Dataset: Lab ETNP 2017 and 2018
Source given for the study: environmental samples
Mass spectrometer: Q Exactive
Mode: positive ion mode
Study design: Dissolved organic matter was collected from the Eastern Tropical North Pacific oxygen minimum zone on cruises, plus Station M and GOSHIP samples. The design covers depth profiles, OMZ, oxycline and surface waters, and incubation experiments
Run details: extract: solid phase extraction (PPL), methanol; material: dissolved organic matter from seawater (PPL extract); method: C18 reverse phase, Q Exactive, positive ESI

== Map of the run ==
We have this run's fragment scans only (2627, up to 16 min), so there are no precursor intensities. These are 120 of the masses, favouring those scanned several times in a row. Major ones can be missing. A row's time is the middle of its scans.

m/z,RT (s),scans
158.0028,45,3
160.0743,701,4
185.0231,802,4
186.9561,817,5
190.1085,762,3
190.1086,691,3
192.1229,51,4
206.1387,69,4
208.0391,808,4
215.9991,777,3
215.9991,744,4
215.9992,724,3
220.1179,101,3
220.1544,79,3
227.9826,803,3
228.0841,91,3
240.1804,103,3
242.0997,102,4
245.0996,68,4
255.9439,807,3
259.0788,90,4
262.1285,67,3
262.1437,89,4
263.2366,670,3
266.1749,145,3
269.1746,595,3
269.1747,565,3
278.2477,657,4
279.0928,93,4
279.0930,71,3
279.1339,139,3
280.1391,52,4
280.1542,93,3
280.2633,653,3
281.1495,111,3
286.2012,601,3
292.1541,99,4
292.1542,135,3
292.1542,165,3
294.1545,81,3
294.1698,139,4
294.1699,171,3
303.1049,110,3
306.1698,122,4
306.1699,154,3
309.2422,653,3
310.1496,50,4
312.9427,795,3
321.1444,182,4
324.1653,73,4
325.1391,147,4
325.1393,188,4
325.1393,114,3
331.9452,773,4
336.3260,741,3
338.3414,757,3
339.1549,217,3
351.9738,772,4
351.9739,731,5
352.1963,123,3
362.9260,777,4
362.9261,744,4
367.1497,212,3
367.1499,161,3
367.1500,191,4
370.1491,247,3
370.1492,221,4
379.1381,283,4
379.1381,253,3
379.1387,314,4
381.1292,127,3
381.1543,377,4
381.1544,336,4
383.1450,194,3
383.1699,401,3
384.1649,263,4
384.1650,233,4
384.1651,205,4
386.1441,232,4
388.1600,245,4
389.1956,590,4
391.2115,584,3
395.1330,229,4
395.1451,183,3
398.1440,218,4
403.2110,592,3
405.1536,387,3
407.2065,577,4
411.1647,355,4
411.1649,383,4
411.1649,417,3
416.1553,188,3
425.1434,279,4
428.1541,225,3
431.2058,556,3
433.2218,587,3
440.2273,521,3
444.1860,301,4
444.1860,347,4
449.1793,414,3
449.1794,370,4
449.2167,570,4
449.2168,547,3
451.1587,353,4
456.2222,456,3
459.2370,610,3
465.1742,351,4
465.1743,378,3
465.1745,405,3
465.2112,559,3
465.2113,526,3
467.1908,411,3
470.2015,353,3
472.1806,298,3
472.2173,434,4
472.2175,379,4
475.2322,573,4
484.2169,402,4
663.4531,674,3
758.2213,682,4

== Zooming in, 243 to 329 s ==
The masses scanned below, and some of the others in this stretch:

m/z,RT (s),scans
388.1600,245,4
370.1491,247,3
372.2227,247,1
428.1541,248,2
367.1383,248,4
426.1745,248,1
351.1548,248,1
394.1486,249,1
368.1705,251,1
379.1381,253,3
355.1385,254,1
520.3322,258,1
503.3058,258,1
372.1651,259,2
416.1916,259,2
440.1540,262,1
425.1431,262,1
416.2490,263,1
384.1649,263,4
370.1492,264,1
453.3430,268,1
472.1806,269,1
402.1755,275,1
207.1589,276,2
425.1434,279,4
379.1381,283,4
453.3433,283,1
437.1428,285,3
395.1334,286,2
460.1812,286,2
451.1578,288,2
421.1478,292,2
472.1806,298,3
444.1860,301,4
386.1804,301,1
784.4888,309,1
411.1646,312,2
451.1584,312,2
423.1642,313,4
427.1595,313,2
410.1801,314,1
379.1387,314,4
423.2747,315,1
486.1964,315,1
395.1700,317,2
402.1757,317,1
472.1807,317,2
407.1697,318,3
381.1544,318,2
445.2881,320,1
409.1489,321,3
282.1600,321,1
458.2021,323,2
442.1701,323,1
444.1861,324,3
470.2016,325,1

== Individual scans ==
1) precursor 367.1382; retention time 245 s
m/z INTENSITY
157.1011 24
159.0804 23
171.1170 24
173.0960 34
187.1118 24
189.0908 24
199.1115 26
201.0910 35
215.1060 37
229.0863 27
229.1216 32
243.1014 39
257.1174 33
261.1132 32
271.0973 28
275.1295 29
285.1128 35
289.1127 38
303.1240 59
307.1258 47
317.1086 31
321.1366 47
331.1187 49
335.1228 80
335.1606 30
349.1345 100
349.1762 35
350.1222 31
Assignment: Small ions: 171.1170 C13H15+, 157.1011 C12H13+.

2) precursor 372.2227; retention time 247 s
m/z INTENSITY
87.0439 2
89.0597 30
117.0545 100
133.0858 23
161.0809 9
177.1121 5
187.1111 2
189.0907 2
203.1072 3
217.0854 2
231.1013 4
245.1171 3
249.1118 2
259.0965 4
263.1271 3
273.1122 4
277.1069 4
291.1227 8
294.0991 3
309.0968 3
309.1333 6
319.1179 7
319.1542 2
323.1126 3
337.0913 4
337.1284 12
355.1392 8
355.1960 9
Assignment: [M+NH4]+ of C15H30O9; a weak lead is COC(=O)COCCOCCOCCOCCOCCOCCO or something close to it. Confidence 0.51.
Ranked candidates for C15H30O9 [M+NH4]+:
0.17 COC(=O)COCCOCCOCCOCCOCCOCCO
0.04 O=C(O)CCOCCOCCOCCOCCOCCOCCO
0.79 none of these

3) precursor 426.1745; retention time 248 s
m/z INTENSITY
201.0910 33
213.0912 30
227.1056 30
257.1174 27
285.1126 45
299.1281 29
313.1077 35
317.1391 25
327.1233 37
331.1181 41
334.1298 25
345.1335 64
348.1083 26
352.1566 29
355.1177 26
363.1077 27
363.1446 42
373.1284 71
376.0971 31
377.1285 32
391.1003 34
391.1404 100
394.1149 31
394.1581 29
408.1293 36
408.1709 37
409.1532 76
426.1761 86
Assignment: The ion is C20H28NO9+.

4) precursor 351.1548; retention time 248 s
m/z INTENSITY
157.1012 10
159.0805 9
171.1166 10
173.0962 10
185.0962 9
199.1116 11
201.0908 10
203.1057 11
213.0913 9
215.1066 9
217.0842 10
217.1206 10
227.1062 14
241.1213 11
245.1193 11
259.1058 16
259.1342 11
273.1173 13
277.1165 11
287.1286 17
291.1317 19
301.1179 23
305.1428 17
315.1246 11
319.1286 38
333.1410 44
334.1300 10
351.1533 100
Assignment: Losses from the precursor: CH4O to 319.1286. Best ion formula, uncertain: C17H23N2O6+. Confidence 0.85.

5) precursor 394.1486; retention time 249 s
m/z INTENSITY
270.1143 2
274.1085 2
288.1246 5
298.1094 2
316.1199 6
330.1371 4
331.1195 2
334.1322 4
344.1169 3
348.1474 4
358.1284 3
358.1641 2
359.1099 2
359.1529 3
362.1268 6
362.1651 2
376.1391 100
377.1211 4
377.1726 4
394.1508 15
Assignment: Losses from the precursor: H2O to 376.1391. Best ion formula, uncertain: C19H24NO8+. Confidence 0.65.

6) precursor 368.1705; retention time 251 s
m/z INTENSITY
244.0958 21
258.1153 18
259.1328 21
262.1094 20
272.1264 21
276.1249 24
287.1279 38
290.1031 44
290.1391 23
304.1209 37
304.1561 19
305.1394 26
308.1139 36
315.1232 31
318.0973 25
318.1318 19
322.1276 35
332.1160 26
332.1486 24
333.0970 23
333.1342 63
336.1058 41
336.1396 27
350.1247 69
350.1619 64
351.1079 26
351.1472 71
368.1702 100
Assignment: Losses from the precursor: H2O + NH3 to 333.1342, 2 H2O to 332.1486. Best ion formula, uncertain: C18H26NO7+. This ion alone may not settle the call.

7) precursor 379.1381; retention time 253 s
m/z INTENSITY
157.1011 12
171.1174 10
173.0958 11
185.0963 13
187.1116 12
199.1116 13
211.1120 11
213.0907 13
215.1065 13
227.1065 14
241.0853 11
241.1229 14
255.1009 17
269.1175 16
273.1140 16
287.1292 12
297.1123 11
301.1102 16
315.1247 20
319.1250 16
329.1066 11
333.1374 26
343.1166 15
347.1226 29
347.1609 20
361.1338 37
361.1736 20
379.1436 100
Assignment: Losses from the precursor: 2 H2O to 343.1166. Small ions: 171.1174 C13H15+, 157.1011 C12H13+.

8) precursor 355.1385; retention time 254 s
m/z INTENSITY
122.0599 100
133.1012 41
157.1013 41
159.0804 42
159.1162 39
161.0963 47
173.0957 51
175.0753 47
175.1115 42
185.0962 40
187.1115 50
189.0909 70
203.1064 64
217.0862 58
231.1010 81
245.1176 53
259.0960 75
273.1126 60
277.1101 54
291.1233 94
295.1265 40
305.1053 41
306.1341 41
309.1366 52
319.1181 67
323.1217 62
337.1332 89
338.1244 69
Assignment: Losses from the precursor: 2 H2O to 319.1181, CH2O2 + H2O to 291.1233, C6H12O6 to 175.0753. C17H23O8+; most likely C17H22O8 as [M+H]+. No structure assigned. Confidence 0.91.

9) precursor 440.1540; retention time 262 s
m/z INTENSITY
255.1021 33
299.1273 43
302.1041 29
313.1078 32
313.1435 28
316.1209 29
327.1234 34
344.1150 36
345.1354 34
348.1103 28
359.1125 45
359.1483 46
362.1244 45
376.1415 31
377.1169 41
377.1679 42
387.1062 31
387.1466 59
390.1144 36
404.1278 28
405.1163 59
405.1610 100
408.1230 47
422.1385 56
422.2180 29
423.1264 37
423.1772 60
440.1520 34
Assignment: Losses from the precursor: H2O + NH3 to 405.1163.

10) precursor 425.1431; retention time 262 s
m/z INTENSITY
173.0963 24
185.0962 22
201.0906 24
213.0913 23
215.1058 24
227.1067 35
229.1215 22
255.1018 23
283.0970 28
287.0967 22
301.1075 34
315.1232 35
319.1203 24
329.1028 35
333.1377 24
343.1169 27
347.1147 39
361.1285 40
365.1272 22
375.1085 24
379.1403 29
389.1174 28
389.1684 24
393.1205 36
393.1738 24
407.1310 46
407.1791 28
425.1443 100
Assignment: Losses from the precursor: CH2O2 + H2O to 361.1285. C20H25O10+; most likely C20H24O10 as [M+H]+. No structure assigned. Confidence 0.87.

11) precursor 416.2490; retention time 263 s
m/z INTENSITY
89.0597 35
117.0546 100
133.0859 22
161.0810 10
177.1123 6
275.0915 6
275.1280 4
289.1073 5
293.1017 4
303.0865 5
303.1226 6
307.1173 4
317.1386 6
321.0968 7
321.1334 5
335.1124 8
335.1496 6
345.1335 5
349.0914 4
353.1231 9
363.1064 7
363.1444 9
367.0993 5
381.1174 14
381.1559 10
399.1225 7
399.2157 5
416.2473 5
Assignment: [M+NH4]+ of C17H34O10; a weak lead is COC(=O)COCCOCCOCCOCCOCCOCCOCCO or something close to it. Confidence 0.52.
Ranked candidates for C17H34O10 [M+NH4]+:
0.38 COC(=O)COCCOCCOCCOCCOCCOCCOCCO
0.62 none of these

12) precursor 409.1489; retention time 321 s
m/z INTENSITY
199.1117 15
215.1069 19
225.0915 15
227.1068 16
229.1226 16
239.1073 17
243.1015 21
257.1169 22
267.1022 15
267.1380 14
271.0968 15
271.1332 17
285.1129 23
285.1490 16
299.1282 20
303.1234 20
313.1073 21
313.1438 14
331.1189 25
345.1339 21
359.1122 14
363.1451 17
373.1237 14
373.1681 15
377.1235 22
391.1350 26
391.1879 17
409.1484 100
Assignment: Losses from the precursor: CH4O to 377.1235, CH2O2 + H2O to 345.1339. C20H25O9+; most likely C20H24O9 as [M+H]+. No structure assigned. Confidence 0.90.

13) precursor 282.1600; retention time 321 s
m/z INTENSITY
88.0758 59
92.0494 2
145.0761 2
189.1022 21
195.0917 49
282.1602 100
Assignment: C17H20N3O+; most likely C17H19N3O as [M+H]+. No structure assigned. Confidence 1.00.

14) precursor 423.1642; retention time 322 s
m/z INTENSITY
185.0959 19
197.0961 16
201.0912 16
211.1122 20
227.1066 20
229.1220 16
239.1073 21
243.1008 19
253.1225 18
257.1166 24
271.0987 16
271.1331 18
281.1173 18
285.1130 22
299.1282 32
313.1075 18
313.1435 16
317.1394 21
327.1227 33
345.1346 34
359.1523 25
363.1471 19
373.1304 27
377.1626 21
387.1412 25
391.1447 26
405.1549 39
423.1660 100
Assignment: Losses from the precursor: H2O to 405.1549, C6H12O6 to 243.1008. C21H27O9+; most likely C21H26O9 as [M+H]+. No structure assigned. Confidence 0.89.

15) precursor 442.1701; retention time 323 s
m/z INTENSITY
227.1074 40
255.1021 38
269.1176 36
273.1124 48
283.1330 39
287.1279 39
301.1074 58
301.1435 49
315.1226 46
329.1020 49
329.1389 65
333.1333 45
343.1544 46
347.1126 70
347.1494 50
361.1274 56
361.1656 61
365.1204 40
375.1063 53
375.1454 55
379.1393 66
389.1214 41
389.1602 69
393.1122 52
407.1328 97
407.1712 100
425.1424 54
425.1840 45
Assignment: Losses from the precursor: H2O + NH3 to 407.1328. C20H28NO10+; most likely C20H24O10 as [M+NH4]+. No structure assigned. Confidence 0.96.

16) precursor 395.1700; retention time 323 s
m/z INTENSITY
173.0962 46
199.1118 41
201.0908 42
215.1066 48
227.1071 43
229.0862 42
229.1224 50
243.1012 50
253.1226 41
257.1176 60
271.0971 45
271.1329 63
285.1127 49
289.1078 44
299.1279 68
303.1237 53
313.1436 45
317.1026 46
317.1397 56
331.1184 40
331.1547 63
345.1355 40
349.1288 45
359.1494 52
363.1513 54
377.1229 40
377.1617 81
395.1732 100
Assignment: Losses from the precursor: 2 H2O to 359.1494, C2H6O to 349.1288, CH2O2 + H2O to 331.1547, C6H12O6 to 215.1066. C20H27O8+; most likely C20H26O8 as [M+H]+. No structure assigned. Confidence 0.96.

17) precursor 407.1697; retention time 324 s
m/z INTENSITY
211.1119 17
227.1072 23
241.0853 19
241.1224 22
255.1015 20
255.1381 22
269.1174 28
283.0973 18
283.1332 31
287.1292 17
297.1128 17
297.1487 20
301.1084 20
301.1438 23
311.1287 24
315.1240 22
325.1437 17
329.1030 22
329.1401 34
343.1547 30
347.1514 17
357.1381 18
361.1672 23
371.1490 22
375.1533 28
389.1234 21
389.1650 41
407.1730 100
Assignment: Losses from the precursor: 2 H2O to 371.1490, CH2O2 + H2O to 343.1547, C6H12O6 to 227.1072. C21H27O8+; most likely C21H26O8 as [M+H]+. No structure assigned. Confidence 0.91.

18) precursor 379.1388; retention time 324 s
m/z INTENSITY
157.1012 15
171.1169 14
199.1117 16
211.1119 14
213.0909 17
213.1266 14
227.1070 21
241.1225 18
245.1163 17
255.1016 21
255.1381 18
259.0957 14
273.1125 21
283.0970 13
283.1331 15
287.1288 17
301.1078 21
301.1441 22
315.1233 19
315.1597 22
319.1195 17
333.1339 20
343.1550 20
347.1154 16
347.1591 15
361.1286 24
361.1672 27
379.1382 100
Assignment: Losses from the precursor: H2O to 361.1286, CH2O2 to 333.1339, CH2O2 + H2O to 315.1233. Best ion formula, uncertain: C19H23O8+. Confidence 0.81.

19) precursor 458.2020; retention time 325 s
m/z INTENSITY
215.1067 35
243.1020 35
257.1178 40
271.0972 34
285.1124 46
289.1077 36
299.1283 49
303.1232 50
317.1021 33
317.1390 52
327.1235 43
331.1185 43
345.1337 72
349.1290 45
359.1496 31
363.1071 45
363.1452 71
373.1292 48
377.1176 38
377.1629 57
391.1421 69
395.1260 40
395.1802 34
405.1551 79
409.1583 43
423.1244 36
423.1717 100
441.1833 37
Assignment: C21H32NO10+; most likely C21H28O10 as [M+NH4]+. No structure assigned.

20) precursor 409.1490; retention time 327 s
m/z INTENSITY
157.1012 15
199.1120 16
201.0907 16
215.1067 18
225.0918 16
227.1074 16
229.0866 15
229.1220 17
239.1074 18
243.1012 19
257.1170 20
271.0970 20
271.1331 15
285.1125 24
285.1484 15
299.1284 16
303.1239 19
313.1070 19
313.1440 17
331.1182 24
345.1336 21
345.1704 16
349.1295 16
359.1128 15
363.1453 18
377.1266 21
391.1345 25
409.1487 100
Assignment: Losses from the precursor: CH2O2 + H2O to 345.1336, C6H12O6 to 229.0866. C20H25O9+; most likely C20H24O9 as [M+H]+. No structure assigned. Confidence 0.90.

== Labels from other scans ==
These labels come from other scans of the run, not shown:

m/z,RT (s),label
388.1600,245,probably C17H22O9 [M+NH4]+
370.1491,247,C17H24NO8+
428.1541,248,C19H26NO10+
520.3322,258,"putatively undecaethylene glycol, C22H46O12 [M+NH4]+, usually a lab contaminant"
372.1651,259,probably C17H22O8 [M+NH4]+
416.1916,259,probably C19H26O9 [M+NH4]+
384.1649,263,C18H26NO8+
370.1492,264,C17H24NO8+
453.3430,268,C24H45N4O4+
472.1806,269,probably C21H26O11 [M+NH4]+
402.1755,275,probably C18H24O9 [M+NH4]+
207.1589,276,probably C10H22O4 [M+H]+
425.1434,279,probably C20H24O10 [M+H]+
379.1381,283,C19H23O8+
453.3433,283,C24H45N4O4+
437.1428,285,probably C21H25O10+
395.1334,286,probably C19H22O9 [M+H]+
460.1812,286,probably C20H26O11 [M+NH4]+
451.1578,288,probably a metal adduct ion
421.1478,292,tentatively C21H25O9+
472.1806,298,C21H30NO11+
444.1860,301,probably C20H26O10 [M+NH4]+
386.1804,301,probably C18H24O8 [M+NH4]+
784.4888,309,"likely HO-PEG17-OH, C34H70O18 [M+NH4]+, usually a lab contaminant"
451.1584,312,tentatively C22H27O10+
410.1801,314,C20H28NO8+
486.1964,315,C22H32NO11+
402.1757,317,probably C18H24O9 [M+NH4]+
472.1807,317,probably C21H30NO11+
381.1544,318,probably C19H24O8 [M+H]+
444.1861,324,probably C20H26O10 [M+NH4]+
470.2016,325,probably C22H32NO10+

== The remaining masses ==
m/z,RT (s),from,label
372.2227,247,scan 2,"tentatively COC(=O)COCCOCCOCCOCCOCCOCCO or an isomer, C15H30O9 [M+NH4]+, usually a lab contaminant"
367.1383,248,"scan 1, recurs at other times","unknown (perhaps background, or a peak's tail)"
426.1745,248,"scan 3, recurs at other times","probably C20H28NO9+ (perhaps background, or a peak's tail)"
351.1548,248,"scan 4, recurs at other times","tentatively C17H23N2O6+ (perhaps background, or a peak's tail)"
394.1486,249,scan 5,tentatively C19H24NO8+
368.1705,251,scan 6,tentatively C18H26NO7+
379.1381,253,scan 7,unknown
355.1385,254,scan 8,probably C17H22O8 [M+H]+
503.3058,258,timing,"probably [M+H]+ of the molecule that gives 520.3322 (putatively undecaethylene glycol), usually a lab contaminant"
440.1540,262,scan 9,unknown
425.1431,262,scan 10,probably C20H24O10 [M+H]+
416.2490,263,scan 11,"tentatively COC(=O)COCCOCCOCCOCCOCCOCCOCCO or an isomer, C17H34O10 [M+NH4]+, usually a lab contaminant"
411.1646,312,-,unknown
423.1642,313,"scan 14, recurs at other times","probably C21H26O9 [M+H]+ (perhaps background, or a peak's tail)"
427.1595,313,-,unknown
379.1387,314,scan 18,tentatively C19H23O8+
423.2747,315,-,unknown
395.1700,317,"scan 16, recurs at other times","probably C20H26O8 [M+H]+ (perhaps background, or a peak's tail)"
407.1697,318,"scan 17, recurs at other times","probably C21H26O8 [M+H]+ (perhaps background, or a peak's tail)"
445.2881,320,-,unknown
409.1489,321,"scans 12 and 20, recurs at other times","probably C20H24O9 [M+H]+ (perhaps background, or a peak's tail)"
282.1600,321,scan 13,probably C17H19N3O [M+H]+
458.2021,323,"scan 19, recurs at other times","probably C21H28O10 [M+NH4]+ (perhaps background, or a peak's tail)"
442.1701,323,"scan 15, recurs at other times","probably C20H24O10 [M+NH4]+ (perhaps background, or a peak's tail)"

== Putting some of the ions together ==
- At 258 s, 2 masses probably come from one molecule, putatively undecaethylene glycol (C22H46O12), usually a lab contaminant: 520.3322 [M+NH4]+ and 503.3058 [M+H]+.